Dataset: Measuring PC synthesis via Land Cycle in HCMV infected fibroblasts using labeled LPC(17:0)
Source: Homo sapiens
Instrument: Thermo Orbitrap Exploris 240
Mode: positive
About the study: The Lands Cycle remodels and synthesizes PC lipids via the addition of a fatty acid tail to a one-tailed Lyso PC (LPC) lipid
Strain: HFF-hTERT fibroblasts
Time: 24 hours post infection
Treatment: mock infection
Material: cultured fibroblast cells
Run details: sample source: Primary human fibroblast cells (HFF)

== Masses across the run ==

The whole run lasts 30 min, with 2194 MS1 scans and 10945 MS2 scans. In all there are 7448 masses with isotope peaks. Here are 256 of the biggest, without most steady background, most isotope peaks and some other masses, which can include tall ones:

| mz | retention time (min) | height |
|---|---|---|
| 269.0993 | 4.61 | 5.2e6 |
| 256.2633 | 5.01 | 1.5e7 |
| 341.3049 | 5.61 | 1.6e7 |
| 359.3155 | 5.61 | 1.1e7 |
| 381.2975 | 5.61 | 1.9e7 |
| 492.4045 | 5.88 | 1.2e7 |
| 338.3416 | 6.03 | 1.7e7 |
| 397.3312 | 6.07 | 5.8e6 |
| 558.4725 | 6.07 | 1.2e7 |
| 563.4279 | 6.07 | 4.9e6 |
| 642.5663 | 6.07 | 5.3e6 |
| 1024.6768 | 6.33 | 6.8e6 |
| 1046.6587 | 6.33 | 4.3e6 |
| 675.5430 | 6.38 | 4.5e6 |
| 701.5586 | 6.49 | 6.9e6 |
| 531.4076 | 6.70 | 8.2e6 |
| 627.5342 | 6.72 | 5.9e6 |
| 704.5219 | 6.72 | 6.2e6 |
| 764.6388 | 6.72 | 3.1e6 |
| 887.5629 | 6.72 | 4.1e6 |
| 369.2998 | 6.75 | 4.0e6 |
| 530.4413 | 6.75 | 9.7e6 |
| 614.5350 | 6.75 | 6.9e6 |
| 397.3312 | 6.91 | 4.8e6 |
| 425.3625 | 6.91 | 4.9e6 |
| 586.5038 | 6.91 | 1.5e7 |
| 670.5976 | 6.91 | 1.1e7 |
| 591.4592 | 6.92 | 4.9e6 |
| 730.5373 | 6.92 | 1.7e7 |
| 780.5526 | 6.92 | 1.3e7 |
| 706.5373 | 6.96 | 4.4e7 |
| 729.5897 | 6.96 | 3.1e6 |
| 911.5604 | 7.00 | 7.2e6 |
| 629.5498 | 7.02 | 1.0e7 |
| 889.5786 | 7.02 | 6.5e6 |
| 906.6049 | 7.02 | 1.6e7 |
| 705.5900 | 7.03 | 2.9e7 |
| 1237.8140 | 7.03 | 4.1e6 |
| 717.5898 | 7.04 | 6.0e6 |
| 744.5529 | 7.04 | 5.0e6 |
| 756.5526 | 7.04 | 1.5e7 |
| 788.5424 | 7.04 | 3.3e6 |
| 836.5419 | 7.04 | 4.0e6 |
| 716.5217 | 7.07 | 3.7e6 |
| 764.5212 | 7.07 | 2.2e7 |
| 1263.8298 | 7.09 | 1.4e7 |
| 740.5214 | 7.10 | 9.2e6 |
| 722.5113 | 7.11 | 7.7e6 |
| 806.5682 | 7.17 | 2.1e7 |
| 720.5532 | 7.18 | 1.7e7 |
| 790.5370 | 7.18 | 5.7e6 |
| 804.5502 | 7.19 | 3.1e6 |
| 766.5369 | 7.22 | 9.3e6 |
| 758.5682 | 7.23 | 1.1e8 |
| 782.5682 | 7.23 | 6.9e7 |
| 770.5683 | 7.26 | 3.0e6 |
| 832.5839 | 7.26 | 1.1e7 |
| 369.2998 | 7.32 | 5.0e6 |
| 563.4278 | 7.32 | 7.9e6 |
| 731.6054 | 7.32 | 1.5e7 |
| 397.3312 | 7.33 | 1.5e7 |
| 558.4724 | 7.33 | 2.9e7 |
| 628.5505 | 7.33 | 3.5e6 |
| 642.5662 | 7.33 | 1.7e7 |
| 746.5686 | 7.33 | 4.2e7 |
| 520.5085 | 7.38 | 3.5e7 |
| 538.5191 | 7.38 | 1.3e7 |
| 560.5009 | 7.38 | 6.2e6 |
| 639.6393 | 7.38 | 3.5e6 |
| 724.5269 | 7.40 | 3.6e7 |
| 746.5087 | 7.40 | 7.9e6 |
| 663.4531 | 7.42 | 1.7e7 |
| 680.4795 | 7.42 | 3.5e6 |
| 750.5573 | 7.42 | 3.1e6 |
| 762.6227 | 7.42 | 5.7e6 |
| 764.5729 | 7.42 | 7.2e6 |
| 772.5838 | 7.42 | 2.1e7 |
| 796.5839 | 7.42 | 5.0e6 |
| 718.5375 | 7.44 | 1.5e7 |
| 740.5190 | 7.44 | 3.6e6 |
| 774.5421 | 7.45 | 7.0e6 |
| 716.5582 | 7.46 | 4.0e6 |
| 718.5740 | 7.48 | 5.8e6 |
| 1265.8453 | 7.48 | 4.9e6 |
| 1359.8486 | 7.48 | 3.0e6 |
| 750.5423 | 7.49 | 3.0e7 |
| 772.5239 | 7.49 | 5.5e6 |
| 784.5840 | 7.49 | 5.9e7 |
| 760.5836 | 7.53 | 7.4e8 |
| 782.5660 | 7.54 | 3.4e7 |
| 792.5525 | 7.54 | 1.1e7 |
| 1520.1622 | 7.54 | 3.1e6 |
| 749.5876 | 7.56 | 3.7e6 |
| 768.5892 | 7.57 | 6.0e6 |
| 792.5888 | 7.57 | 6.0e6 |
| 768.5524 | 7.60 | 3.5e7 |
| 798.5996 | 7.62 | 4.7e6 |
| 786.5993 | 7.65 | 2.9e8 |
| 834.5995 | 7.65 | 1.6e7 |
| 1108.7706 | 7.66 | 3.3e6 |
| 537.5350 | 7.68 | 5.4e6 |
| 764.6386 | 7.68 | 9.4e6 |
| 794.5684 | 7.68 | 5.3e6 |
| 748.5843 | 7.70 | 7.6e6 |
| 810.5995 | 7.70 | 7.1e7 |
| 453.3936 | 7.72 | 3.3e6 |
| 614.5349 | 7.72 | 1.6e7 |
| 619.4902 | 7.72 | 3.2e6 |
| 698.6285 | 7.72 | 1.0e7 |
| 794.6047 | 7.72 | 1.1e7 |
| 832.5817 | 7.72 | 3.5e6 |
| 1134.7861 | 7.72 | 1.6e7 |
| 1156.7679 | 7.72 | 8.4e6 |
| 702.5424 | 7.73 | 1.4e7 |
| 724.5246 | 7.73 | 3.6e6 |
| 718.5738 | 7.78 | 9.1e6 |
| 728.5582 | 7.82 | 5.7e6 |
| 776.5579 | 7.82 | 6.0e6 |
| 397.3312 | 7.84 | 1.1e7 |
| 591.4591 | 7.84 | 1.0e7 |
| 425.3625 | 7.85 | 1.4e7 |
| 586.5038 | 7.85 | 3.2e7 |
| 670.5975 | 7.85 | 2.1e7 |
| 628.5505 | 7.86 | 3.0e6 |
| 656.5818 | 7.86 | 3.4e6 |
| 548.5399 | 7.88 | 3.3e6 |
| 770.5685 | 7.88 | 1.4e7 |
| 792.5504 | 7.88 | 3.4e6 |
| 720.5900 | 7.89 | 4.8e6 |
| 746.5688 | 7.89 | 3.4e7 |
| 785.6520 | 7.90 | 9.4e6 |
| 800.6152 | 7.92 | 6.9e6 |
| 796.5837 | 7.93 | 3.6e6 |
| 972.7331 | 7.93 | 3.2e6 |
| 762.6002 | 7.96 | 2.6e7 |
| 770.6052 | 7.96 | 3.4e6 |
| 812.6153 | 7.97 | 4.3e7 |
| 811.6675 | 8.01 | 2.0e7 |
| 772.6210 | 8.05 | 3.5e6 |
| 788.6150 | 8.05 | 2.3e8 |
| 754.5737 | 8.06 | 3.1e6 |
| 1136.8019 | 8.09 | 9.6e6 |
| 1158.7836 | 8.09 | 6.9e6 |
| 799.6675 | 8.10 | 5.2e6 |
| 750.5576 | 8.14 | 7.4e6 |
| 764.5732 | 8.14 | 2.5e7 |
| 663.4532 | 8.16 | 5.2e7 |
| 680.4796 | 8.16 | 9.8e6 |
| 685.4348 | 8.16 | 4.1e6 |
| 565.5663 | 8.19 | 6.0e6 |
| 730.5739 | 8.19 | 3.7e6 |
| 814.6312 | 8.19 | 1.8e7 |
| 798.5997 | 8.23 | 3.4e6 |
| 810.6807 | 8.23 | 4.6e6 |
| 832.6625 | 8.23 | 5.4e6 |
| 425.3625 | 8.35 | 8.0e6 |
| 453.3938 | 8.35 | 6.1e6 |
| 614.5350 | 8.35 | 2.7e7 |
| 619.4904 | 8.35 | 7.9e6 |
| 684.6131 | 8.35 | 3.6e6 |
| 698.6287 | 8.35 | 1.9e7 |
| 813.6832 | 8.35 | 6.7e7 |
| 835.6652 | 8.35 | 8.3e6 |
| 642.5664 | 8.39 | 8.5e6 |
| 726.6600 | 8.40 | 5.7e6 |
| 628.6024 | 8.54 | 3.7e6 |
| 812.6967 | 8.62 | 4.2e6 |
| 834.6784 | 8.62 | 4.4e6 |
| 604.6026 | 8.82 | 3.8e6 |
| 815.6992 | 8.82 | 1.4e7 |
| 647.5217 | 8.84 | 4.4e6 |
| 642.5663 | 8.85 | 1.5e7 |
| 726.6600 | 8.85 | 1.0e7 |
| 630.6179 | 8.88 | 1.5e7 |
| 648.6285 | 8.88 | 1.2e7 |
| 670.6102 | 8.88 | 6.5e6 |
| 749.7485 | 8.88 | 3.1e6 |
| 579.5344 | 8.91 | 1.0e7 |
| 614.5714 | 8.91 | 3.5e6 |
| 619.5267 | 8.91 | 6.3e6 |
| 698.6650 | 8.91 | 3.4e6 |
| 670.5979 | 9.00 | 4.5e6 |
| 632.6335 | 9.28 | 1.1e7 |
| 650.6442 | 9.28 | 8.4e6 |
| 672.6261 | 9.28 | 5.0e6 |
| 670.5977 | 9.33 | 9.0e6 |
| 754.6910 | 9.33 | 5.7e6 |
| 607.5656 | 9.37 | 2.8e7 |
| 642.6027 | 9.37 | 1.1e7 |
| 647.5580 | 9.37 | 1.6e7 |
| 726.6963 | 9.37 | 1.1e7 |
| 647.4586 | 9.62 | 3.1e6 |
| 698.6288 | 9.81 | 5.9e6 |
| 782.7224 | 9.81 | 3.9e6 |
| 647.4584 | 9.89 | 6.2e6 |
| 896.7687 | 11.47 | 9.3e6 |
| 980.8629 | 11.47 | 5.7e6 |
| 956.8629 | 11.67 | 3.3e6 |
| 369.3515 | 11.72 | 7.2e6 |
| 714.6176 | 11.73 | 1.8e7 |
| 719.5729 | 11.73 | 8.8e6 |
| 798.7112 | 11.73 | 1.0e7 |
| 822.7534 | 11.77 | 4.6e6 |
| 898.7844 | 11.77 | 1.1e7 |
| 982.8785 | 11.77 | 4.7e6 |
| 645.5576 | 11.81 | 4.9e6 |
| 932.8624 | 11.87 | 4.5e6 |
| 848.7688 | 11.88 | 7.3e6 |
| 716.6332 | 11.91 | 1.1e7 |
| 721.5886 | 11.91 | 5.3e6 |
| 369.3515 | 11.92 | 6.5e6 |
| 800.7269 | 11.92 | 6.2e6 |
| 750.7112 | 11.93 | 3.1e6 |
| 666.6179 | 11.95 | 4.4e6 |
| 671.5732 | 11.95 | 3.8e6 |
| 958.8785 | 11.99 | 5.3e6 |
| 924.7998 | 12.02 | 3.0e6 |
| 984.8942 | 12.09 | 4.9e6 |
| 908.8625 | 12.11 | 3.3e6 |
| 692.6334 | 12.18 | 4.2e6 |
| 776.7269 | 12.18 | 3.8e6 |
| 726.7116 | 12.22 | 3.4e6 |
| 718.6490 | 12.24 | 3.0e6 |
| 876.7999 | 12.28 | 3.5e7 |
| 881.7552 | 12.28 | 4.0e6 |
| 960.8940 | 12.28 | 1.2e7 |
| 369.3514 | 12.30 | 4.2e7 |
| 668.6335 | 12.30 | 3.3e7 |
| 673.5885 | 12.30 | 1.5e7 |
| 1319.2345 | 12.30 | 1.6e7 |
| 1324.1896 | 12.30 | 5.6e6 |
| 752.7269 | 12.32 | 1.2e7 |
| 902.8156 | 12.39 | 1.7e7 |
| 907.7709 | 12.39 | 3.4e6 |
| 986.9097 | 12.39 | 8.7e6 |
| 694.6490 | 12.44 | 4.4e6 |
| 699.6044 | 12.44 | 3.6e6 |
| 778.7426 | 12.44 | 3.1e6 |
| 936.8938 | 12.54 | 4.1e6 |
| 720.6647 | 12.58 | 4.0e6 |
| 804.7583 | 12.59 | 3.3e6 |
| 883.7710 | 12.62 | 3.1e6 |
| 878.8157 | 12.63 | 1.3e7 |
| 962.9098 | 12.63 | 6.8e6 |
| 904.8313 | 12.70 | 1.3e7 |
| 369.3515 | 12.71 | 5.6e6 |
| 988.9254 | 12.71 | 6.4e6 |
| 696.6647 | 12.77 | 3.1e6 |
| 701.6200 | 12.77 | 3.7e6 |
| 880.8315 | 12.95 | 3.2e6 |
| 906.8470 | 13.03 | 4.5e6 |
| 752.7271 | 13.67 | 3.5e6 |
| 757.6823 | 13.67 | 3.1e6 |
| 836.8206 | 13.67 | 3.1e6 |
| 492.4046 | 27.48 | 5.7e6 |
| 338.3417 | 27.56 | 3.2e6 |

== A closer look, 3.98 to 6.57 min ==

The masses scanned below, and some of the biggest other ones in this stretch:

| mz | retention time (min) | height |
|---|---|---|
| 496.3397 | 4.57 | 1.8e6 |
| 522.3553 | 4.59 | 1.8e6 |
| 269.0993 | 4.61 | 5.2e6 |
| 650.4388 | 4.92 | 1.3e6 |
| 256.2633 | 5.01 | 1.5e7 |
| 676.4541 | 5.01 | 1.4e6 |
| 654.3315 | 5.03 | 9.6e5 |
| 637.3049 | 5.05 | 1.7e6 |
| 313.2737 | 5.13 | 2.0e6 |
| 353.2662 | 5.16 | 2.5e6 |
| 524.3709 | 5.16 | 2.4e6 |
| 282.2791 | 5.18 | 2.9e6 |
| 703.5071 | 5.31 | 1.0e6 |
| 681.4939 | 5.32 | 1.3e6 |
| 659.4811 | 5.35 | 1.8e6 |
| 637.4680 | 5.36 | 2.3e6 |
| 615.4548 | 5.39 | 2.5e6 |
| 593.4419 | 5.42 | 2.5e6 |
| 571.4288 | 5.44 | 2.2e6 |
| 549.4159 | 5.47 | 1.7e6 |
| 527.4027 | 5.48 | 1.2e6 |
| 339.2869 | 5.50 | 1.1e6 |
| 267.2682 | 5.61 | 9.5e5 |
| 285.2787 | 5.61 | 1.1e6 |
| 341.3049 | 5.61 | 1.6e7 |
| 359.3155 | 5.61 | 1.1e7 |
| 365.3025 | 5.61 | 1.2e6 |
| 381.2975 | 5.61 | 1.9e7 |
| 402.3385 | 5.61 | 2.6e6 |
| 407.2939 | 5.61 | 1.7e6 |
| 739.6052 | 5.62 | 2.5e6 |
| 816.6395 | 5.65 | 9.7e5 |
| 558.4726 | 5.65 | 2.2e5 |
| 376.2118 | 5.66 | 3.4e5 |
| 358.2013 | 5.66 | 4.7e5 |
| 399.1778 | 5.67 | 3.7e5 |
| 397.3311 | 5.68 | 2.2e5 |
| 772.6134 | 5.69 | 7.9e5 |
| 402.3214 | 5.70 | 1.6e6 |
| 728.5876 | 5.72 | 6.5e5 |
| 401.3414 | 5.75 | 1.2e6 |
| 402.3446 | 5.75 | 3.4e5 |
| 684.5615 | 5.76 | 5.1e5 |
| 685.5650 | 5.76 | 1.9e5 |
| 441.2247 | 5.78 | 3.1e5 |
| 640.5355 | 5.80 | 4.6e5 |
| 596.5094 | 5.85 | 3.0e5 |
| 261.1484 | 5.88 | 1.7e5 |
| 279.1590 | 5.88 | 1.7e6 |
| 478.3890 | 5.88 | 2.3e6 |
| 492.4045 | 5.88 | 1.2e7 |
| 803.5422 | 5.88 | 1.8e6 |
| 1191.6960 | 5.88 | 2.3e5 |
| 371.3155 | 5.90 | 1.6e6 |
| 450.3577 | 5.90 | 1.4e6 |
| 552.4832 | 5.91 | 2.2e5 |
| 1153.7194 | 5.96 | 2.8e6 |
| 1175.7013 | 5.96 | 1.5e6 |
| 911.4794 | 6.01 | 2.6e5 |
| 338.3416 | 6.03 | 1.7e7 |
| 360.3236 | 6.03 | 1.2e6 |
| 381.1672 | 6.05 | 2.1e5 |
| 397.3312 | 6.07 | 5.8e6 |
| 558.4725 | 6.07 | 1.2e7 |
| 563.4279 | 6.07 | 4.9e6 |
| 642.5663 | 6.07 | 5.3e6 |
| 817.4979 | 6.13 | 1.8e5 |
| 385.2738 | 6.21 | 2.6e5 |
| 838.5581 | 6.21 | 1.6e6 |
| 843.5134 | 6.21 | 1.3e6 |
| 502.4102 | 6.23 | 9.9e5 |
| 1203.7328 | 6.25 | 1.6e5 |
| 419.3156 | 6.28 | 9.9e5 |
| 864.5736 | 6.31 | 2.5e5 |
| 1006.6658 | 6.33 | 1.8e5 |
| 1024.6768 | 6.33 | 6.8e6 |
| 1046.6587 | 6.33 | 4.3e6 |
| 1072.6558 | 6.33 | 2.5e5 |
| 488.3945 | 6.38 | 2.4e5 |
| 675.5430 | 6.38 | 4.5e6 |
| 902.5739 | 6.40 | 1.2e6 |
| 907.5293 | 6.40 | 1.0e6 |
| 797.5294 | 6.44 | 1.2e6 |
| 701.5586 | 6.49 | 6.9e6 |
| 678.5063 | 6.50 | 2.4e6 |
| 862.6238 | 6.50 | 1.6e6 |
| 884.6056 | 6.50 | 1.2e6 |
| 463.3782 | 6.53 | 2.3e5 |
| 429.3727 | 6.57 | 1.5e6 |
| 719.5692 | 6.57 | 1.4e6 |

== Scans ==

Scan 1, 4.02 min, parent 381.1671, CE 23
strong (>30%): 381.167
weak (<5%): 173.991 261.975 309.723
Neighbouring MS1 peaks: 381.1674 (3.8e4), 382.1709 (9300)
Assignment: Ion formula probably C21H26NaO5+. Another ion of the same compound would help confirm this.

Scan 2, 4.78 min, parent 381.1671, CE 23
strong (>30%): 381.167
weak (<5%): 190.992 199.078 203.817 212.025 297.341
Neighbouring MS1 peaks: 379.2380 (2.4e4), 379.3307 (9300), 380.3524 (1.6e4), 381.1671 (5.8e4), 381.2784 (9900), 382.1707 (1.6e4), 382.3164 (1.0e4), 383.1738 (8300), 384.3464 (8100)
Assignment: Ion formula probably C21H26NaO5+. Another ion of the same compound would help confirm this.

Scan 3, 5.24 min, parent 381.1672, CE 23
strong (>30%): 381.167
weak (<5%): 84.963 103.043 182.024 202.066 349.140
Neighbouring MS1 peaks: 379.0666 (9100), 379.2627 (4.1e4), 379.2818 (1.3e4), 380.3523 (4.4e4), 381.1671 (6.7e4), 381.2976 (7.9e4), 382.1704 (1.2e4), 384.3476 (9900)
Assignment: Ion formula probably C21H26NaO5+. Another ion of the same compound would help confirm this. The spectrum may be mixed.

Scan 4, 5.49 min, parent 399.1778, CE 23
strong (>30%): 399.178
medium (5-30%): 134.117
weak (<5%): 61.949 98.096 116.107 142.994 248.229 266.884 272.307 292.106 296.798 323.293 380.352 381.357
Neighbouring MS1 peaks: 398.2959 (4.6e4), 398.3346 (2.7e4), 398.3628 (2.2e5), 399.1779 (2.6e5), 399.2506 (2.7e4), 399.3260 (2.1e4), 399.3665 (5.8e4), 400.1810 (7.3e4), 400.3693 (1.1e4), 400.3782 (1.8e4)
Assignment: Unassigned.

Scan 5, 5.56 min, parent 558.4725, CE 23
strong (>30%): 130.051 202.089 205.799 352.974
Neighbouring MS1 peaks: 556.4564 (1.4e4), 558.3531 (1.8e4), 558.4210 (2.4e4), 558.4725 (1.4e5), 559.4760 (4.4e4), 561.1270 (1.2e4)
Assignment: Ion formula C32H64NO6+; adduct and structure open. A better scan would help confirm this. Much of the strong signal is not assigned to this ion.

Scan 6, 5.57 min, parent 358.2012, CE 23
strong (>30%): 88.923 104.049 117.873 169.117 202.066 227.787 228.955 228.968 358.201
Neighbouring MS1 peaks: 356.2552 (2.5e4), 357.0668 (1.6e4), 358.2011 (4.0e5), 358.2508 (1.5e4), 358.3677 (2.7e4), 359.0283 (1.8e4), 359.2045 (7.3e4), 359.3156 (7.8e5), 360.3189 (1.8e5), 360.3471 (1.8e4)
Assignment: Ion formula C21H28NO4+; adduct and structure open. A better scan would help confirm this.

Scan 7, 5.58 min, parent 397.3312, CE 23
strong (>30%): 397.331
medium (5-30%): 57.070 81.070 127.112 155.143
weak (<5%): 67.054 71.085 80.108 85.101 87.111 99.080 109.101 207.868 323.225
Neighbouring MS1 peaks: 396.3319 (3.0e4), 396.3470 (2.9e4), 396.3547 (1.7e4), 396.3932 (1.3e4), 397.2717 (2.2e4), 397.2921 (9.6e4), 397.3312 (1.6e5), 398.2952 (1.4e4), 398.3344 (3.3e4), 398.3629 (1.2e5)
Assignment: Ion formula C24H45O4+; adduct and structure open. Estimated probability 0.99.
Candidates for C24H46O5 [M+H-H2O]+, with the chance of each:
- [2-(hydroxymethyl)-2-(octanoyloxymethyl)butyl] decanoate, CCCCCCCCCC(=O)OCC(CC)(CO)COC(=O)CCCCCCC, p=18%
- other, p=82%
Peaks:
- m/z 397.331 C24H45O4+ precursor
- m/z 155.143 C10H19O+
- m/z 127.112 C8H15O+
- m/z 109.101 C8H13+
- m/z 99.080 C6H11O+
- m/z 85.101 C6H13+
- m/z 81.070 C6H9+
- m/z 71.085 C5H11+
- m/z 67.054 C5H7+
- m/z 57.070 C4H9+

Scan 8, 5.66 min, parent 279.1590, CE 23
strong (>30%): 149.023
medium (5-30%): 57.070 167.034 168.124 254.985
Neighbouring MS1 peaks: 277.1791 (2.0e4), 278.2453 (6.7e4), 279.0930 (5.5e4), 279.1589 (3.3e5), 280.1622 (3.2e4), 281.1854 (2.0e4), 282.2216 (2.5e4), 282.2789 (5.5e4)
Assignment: [M+H]+ of C16H22O4; a weak lead is MEHP, CCCCC(CC)COC(=O)c1ccccc1C(=O)O or something close to it. Estimated probability 0.66.
Candidates for C16H22O4 [M+H]+, with the chance of each:
- MEHP, CCCCC(CC)COC(=O)c1ccccc1C(=O)O, p=33%
- Octyl hydrogen phthalate, CCCCCCCCOC(=O)c1ccccc1C(=O)O, p=4%
- other, p=63%
Peaks:
- m/z 167.034 C8H7O4+
- m/z 149.023 C8H5O3+
- m/z 57.070 C4H9+

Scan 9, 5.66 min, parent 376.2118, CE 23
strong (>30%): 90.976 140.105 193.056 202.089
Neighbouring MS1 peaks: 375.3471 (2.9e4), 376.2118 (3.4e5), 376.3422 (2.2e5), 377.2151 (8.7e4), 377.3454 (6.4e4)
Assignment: Ion formula probably C21H30NO5+. Another ion of the same compound would help confirm this. Much of the strong signal is not assigned to this ion.

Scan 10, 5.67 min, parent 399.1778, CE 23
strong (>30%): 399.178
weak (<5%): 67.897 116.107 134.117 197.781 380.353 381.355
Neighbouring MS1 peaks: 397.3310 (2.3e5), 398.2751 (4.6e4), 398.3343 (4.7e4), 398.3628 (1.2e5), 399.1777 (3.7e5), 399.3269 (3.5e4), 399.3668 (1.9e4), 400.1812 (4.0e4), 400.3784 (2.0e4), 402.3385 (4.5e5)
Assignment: Unknown.

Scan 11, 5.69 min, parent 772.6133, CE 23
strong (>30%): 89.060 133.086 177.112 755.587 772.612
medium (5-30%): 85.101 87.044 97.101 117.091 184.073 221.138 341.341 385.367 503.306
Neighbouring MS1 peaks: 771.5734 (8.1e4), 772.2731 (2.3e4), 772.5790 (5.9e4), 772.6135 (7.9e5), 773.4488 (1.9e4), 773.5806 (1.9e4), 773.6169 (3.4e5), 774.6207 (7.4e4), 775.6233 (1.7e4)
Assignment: [M+NH4]+ of C40H82O12; a weak lead is CCCCCCCCCCCCCCCCCCOCCOCCOCCOCCOCCOCCOCCOCCOCCOCCOCCO or something close to it. Estimated probability 0.50.
Peaks:
- m/z 772.612 C40H86NO12+ precursor
- m/z 755.587 C40H83O12+ (loss of NH3)
- m/z 503.306 C22H47O12+
- m/z 385.367 C24H49O3+
- m/z 341.341 C22H45O2+
- m/z 221.138 C10H21O5+
- m/z 177.112 C8H17O4+
- m/z 133.086 C6H13O3+
- m/z 117.091 C6H13O2+
- m/z 97.101 C7H13+
- m/z 89.060 C4H9O2+
- m/z 87.044 C4H7O2+
- m/z 85.101 C6H13+

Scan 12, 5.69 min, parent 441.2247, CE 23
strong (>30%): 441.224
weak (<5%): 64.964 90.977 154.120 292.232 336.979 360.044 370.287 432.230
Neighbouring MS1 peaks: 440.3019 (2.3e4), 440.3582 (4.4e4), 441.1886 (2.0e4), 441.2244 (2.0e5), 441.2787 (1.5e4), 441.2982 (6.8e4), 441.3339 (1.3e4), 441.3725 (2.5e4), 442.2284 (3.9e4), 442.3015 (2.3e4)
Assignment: Ion formula probably C24H34NaO6+. A better scan would help confirm this.

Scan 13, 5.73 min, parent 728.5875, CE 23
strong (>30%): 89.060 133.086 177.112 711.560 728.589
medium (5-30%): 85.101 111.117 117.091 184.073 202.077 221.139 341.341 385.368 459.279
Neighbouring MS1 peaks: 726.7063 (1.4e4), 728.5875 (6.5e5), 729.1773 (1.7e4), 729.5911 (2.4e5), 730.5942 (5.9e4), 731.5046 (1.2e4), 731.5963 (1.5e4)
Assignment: [M+NH4]+ of C38H78O11; a weak lead is CCCCCCCCCCCCCCCCCCOCCOCCOCCOCCOCCOCCOCCOCCOCCOCCO or something close to it. Estimated probability 0.51.
Peaks:
- m/z 728.589 C38H82NO11+ precursor
- m/z 711.560 C38H79O11+ (loss of NH3)
- m/z 459.279 C20H43O11+
- m/z 385.368 C24H49O3+
- m/z 341.341 C22H45O2+
- m/z 117.091 C6H13O2+
- m/z 111.117 C8H15+
- m/z 85.101 C6H13+

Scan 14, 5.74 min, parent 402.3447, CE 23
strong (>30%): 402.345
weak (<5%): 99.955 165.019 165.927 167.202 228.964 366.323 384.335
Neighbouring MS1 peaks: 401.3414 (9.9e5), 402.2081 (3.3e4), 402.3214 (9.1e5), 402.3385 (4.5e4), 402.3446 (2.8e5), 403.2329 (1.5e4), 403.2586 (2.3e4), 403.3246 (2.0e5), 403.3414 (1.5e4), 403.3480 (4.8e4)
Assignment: Ion formula C27H45O2+; adduct and structure open. The selected precursor is its M+1 isotope peak. The spectrum may be mixed.

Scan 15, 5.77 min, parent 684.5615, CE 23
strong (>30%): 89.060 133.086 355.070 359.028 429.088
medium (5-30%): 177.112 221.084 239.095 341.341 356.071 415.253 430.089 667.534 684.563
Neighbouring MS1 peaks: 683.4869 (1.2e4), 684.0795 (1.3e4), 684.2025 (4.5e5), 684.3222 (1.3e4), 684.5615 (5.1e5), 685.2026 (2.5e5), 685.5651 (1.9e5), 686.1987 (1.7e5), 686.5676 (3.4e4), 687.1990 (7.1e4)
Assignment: Reads as siloxane background ion. Estimated probability 0.95. The spectrum may be mixed.

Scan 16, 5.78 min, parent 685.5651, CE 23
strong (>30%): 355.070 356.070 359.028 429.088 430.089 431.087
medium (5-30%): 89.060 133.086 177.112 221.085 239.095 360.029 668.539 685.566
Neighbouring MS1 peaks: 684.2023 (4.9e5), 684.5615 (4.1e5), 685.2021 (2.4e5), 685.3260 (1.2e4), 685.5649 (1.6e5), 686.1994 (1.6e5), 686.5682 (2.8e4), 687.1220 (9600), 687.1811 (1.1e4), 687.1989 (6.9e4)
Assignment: Reads as siloxane background ion. Estimated probability 0.95. The spectrum may be mixed.

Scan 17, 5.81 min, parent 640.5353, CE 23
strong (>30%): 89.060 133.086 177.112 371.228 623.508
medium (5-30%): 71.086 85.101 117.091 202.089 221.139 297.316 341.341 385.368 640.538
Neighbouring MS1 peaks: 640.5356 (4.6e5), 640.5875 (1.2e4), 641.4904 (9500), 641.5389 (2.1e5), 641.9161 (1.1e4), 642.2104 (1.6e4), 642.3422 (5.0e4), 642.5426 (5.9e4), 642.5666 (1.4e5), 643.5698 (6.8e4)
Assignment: [M+NH4]+ of C34H70O9; a weak lead is CCCCCCCCCCCCCCCCCCOCCOCCOCCOCCOCCOCCOCCOCCO or something close to it. Estimated probability 0.60. Likely class: Organooxygen compounds.
Peaks:
- m/z 640.538 C34H74NO9+ precursor
- m/z 623.508 C34H71O9+ (loss of NH3)
- m/z 371.228 C16H35O9+
- m/z 341.341 C22H45O2+
- m/z 297.316 C20H41O+
- m/z 117.091 C6H13O2+
- m/z 85.101 C6H13+
- m/z 71.086 C5H11+

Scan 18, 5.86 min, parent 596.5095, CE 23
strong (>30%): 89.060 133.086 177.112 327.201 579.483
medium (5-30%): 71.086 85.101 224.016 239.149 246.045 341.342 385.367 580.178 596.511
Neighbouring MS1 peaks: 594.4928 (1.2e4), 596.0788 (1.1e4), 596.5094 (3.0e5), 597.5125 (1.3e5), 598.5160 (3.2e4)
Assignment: [M+NH4]+ of C32H66O8; a weak lead is CCCCCCCCCCCCCCCCCCOCCOCCOCCOCCOCCOCCOCCO or something close to it. Estimated probability 0.54.
Peaks:
- m/z 596.511 C32H70NO8+ precursor
- m/z 579.483 C32H67O8+ (loss of NH3)
- m/z 327.201 C14H31O8+
- m/z 239.149 C10H23O6+
- m/z 85.101 C6H13+
- m/z 71.086 C5H11+

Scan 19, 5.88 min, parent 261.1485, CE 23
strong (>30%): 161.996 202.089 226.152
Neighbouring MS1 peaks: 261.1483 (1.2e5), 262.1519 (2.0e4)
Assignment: Ion formula probably C16H21O3+. Another ion of the same compound would help confirm this.

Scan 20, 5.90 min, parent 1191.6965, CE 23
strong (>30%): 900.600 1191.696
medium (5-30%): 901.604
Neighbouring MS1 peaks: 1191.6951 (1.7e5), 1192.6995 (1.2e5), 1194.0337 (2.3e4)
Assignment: [M+Na]+ of C57H104N2O22; a weak lead is GM3 t18:0/16:1, CCCCCCCCCC=CCCCCC(=O)NC(COC1OC(CO)C(OC2OC(CO)C(O)C(OC3(C(=O)O)CC(O)C(NC(C)=O)C(C(O)C(O)CO)O3)C2O)C(O)C1O)C(O)C(O)CCCCCCCCCCCCCC or something close to it. A better scan would help confirm this. Estimated probability 0.51.
Peaks:
- m/z 1191.696 C57H104N2NaO22+ precursor
- m/z 900.600 C46H87NNaO14+

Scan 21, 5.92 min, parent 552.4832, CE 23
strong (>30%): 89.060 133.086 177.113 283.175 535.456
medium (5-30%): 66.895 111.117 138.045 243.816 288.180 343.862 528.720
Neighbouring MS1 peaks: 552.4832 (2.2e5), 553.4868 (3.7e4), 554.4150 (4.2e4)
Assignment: Ion C30H66NO7+, likely [M+NH4]+ of C30H62O7; structure open. Estimated probability 0.89.
Candidates for C30H62O7 [M+NH4]+, with the chance of each:
- CCCCCCCCCCCCCCCCCCOCCOCCOCCOCCOCCOCCO, p=54%
- other, p=46%
Peaks:
- m/z 535.456 C30H63O7+ (loss of NH3)
- m/z 283.175 C12H27O7+
- m/z 111.117 C8H15+

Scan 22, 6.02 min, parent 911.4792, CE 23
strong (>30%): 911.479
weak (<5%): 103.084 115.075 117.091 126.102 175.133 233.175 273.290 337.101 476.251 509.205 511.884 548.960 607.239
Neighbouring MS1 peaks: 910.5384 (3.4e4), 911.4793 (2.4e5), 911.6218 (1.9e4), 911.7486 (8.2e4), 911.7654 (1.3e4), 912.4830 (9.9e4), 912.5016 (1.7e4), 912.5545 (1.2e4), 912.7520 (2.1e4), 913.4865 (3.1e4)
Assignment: No confident match or formula.

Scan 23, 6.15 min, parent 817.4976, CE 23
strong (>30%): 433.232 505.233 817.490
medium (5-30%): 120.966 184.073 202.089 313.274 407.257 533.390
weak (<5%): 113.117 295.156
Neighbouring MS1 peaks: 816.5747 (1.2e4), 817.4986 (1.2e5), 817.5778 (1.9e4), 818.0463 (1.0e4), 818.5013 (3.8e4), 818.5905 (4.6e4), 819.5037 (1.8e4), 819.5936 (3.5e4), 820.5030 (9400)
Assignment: Ion formula probably C44H75NaO10P+.
Peaks:
- m/z 817.490 C44H75NaO10P+ precursor
- m/z 505.233 C25H39NaO7P+
- m/z 433.232 C19H39NaO7P+
- m/z 313.274 C19H37O3+

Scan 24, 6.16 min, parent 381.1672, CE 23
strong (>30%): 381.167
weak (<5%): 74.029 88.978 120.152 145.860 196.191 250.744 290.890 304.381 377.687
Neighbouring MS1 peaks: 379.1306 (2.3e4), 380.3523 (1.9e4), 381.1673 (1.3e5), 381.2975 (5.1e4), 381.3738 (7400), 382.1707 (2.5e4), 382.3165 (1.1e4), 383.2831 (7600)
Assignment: Ion formula probably C21H26NaO5+.

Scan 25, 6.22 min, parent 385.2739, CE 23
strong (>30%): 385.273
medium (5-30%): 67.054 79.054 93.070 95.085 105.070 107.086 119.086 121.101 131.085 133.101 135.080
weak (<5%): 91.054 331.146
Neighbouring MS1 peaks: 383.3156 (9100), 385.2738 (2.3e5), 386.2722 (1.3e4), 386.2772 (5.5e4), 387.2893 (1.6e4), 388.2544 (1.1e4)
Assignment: Ion formula probably C25H37O3+. Estimated probability 0.79.
Peaks:
- m/z 385.273 C25H37O3+ precursor
- m/z 135.080 C9H11O+
- m/z 133.101 C10H13+
- m/z 131.085 C10H11+
- m/z 121.101 C9H13+
- m/z 119.086 C9H11+
- m/z 107.086 C8H11+
- m/z 105.070 C8H9+
- m/z 95.085 C7H11+
- m/z 93.070 C7H9+
- m/z 91.054 C7H7+
- m/z 79.054 C6H7+
- m/z 67.054 C5H7+

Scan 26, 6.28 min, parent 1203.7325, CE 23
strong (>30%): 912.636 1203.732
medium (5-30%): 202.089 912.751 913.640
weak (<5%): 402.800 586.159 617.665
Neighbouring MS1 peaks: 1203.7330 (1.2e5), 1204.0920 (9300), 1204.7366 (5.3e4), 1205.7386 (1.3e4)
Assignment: Ion C59H108N2NaO21+, likely [M+Na]+ of C59H108N2O21; structure open. Estimated probability 0.72.
Candidates for C59H108N2O21 [M+Na]+, with the chance of each:
- GM3 d18:1/18:0, CCCCCCCCCCCCCC=CC(O)C(COC1OC(CO)C(OC2OC(CO)C(O)C(OC3(C(=O)O)CC(O)C(NC(C)=O)C(C(O)C(O)CO)O3)C2O)C(O)C1O)NC(=O)CCCCCCCCCCCCCCCCC, p=19%
- other, p=81%
Peaks:
- m/z 1203.732 C59H108N2NaO21+ precursor
- m/z 912.751 C53H102NO10+
- m/z 912.636 C48H91NNaO13+

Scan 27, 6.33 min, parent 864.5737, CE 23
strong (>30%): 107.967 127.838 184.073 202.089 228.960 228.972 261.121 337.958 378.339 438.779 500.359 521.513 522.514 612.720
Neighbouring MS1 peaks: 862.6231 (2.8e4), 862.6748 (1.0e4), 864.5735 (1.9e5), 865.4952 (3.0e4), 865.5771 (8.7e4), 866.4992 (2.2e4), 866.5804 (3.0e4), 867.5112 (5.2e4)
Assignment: Tentatively the lipid PC 40:7;O2 (C48H82NO10P, [M+H]+).

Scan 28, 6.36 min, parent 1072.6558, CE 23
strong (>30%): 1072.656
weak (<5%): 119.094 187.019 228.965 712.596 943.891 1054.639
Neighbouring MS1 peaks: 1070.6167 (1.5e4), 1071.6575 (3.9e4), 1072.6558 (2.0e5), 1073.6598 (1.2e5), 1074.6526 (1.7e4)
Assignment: Ion formula probably C60H90N5O12+. Another ion of the same compound would help confirm this.

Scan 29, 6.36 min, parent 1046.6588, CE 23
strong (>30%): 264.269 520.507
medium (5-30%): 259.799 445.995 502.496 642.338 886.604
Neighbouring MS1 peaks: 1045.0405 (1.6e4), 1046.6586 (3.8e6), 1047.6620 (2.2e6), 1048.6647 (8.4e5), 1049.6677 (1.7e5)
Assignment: Ion formula C52H97NNaO18+; adduct and structure open. Another ion of the same compound would help confirm this.

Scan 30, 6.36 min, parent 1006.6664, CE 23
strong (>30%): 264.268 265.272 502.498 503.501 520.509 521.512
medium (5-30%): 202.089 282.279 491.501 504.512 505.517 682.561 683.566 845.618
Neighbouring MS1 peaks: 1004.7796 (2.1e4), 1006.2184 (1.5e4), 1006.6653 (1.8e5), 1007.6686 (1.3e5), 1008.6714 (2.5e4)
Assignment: [M+H-H2O]+ of C52H97NO18; a weak lead is iGb3Cer d18:1/16:0, CCCCCCCCCCCCCC=CC(O)C(COC1OC(CO)C(OC2OC(CO)C(O)C(OC3OC(CO)C(O)C(O)C3O)C2O)C(O)C1O)NC(=O)CCCCCCCCCCCCCCC or something close to it.

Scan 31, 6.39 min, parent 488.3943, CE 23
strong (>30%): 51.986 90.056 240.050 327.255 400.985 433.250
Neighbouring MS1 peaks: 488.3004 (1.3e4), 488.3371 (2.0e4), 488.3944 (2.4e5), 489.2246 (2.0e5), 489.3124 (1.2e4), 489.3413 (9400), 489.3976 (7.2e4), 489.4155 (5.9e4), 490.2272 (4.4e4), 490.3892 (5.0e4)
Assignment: Ion formula probably C27H54NO6+.

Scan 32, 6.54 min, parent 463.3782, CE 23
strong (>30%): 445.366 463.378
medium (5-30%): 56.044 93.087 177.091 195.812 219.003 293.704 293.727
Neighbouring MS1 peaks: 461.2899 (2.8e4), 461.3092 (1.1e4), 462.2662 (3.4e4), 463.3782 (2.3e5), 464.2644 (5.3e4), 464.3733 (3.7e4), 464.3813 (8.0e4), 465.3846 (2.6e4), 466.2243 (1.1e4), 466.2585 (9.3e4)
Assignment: Ion C29H51O4+, likely [M+H]+ of C29H50O4; structure open. A better scan would help confirm this. Estimated probability 0.82.
Candidates for C29H50O4 [M+H]+, with the chance of each:
- CC1=C(C)C(=O)C2(CCC(C)(O)CCCC(C)CCCC(C)CCCC(C)C)OC2(C)C1=O, p=11%
- Alpha-Tocospiro A, CC(=O)C1(O)C(C)=C(C)C(=O)C12CCC(C)(CCCC(C)CCCC(C)CCCC(C)C)O2, p=10%
- CC1=C(CCC(C)(O)CCCC(C)CCCC(C)CCCC(C)C)C(=O)C2(C)OC2(C)C1=O, p=10%
- CC(=O)C12OC(C)(CCCC(C)CCCC(C)CCCC(C)C)CCC1(O)C(=O)C(C)=C2C, p=5%
- CC1=C2CCC(C)(CCCC(C)CCCC(C)CCCC(C)C)OC23OC3(C)C(C)(O)C1=O, p=3%
- other, p=61%
Peaks:
- m/z 463.378 C29H51O4+ precursor
- m/z 445.366 C29H49O3+ (loss of H2O)
- m/z 177.091 C11H13O2+

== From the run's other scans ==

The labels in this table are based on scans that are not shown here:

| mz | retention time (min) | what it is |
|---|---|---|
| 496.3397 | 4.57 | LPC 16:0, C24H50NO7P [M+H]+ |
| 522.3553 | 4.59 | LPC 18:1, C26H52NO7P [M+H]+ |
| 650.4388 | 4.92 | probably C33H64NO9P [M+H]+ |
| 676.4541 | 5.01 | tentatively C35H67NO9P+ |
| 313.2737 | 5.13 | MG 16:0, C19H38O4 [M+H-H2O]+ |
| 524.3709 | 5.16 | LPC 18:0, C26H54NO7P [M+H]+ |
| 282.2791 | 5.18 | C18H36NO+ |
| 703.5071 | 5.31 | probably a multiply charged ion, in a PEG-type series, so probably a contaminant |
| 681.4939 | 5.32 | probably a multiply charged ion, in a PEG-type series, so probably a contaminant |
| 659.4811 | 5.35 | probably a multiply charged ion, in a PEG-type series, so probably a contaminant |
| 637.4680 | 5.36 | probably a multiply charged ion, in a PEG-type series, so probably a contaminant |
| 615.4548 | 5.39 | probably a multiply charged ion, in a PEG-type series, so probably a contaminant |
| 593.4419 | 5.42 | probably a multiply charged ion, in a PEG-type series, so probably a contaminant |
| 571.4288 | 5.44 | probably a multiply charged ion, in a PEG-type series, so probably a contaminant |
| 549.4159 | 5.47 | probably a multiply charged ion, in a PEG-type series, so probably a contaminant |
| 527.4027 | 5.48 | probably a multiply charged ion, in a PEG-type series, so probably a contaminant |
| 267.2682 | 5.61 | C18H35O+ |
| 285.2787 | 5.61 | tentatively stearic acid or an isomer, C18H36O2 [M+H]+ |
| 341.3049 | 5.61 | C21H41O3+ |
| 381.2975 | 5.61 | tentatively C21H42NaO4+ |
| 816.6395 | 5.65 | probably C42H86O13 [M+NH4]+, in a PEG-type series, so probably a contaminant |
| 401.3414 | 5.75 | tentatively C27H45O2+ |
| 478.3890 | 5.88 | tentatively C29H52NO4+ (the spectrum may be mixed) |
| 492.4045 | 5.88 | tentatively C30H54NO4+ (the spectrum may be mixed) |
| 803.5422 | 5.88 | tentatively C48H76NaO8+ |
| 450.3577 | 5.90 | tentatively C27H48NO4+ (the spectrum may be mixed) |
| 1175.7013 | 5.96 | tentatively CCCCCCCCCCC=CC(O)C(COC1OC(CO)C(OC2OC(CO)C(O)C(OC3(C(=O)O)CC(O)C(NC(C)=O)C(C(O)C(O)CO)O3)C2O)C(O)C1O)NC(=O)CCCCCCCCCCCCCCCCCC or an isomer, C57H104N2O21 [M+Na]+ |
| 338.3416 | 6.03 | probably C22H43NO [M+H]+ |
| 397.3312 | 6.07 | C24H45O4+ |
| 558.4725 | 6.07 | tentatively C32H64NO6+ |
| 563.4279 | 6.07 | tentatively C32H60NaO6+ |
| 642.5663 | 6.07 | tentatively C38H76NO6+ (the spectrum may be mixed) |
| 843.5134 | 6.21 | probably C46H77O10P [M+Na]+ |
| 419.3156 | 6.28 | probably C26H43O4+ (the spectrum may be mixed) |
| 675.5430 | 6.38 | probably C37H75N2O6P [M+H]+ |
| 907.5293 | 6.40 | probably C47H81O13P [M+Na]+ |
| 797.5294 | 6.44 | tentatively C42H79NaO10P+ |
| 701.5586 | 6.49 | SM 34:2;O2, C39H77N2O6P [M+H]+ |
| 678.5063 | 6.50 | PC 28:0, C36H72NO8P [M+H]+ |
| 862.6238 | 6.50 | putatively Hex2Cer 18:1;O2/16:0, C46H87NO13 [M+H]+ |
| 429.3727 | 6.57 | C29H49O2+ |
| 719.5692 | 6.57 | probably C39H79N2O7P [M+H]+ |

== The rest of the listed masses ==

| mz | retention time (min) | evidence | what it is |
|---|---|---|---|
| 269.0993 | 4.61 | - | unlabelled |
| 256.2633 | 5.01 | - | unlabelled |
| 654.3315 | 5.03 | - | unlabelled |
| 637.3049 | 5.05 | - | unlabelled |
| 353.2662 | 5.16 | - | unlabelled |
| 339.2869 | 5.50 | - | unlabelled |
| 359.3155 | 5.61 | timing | probably [M+H]+ of the molecule that gives 381.2975 (tentatively C21H42O4) |
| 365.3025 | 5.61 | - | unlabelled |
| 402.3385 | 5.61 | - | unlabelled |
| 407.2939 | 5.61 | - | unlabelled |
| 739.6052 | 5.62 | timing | probably [2M+Na]+ of the molecule that gives 381.2975 (tentatively C21H42O4) |
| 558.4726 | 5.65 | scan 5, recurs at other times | probably C32H64NO6+ (the spectrum may be mixed) (perhaps background, or a peak's tail) |
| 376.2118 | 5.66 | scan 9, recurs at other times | tentatively C21H30NO5+ (the spectrum may be mixed) (perhaps background, or a peak's tail) |
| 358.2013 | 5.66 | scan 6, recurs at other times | probably C21H28NO4+ (perhaps background, or a peak's tail) |
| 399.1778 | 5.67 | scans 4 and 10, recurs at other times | unlabelled (perhaps background, or a peak's tail) |
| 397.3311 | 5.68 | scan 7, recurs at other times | C24H45O4+ (perhaps background, or a peak's tail) |
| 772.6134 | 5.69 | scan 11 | tentatively CCCCCCCCCCCCCCCCCCOCCOCCOCCOCCOCCOCCOCCOCCOCCOCCOCCO or an isomer, C40H82O12 [M+NH4]+, usually a lab contaminant |
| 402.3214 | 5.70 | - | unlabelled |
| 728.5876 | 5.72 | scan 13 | tentatively CCCCCCCCCCCCCCCCCCOCCOCCOCCOCCOCCOCCOCCOCCOCCOCCO or an isomer, C38H78O11 [M+NH4]+, usually a lab contaminant |
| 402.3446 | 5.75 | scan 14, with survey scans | probably an isotope peak of 401.3414 |
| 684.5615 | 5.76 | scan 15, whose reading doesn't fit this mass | likely an ethoxylated polymer, one of a series with steps of C2H4O |
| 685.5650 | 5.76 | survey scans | probably an isotope peak of 684.5615 |
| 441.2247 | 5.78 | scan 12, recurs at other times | tentatively C24H34NaO6+ (perhaps background, or a peak's tail) |
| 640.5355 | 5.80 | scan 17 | tentatively CCCCCCCCCCCCCCCCCCOCCOCCOCCOCCOCCOCCOCCOCCO or an isomer, C34H70O9 [M+NH4]+, usually a lab contaminant |
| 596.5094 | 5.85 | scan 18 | tentatively CCCCCCCCCCCCCCCCCCOCCOCCOCCOCCOCCOCCOCCO or an isomer, C32H66O8 [M+NH4]+, usually a lab contaminant |
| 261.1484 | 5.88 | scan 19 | tentatively C16H21O3+ |
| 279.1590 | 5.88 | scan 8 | tentatively MEHP or an isomer, C16H22O4 [M+H]+, usually a lab contaminant |
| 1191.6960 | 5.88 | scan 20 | tentatively GM3 t18:0/16:1 or an isomer, C57H104N2O22 [M+Na]+ |
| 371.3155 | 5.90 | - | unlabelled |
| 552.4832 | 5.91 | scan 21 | probably C30H62O7 [M+NH4]+ |
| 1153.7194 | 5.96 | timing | probably [M+H]+ of the molecule that gives 1175.7013 (C57H104N2O21) |
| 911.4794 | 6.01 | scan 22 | unlabelled |
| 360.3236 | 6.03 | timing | probably [M+Na]+ of the molecule that gives 338.3416 (C22H43NO) |
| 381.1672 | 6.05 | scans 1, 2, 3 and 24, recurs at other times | tentatively C21H26NaO5+ (perhaps background, or a peak's tail) |
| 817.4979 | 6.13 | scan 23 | tentatively C44H75NaO10P+ |
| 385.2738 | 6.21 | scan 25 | tentatively C25H37O3+ |
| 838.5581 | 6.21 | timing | probably [M+NH4]+ of the molecule that gives 843.5134 (C46H77O10P) |
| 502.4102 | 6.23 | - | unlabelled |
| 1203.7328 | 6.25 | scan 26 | probably C59H108N2O21 [M+Na]+ |
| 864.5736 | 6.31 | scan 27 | tentatively PC 40:7;O2, C48H82NO10P [M+H]+ |
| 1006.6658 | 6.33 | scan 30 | tentatively iGb3Cer d18:1/16:0 or an isomer, C52H97NO18 [M+H-H2O]+ |
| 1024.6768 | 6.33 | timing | probably [M+H]+ of the molecule that gives 1006.6658 (tentatively iGb3Cer d18:1/16:0 or an isomer) |
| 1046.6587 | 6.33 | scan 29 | probably C52H97NNaO18+ |
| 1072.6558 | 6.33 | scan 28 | tentatively C60H90N5O12+ |
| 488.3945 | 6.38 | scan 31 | tentatively C27H54NO6+ |
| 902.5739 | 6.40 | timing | probably [M+NH4]+ of the molecule that gives 907.5293 (C47H81O13P) |
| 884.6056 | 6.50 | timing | probably [M+Na]+ of the molecule that gives 862.6238 (putatively Hex2Cer 18:1;O2/16:0) |
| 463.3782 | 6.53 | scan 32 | probably C29H50O4 [M+H]+ |

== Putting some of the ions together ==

- At 5.61 min, 3 masses probably come from one molecule, C21H42O4: 381.2975 [M+Na]+, 359.3155 [M+H]+ and 739.6052 [2M+Na]+.
- At 5.96 min, 2 masses probably come from one molecule, tentatively CCCCCCCCCCC=CC(O)C(COC1OC(CO)C(OC2OC(CO)C(O)C(OC3(C(=O)O)CC(O)C(NC(C)=O)C(C(O)C(O)CO)O3)C2O)C(O)C1O)NC(=O)CCCCCCCCCCCCCCCCCC or an isomer (C57H104N2O21): 1175.7013 [M+Na]+ and 1153.7194 [M+H]+.
- At 6.03 min, 2 masses probably come from one molecule, C22H43NO: 338.3416 [M+H]+ and 360.3236 [M+Na]+.
- At 6.21 min, 2 masses probably come from one molecule, C46H77O10P: 843.5134 [M+Na]+ and 838.5581 [M+NH4]+.
- At 6.33 min, 2 masses probably come from one molecule, tentatively iGb3Cer d18:1/16:0 or an isomer (C52H97NO18): 1006.6658 [M+H-H2O]+ and 1024.6768 [M+H]+.
- At 6.40 min, 2 masses probably come from one molecule, C47H81O13P: 907.5293 [M+Na]+ and 902.5739 [M+NH4]+.
- At 6.50 min, 2 masses probably come from one molecule, putatively Hex2Cer 18:1;O2/16:0 (C46H87NO13): 862.6238 [M+H]+ and 884.6056 [M+Na]+.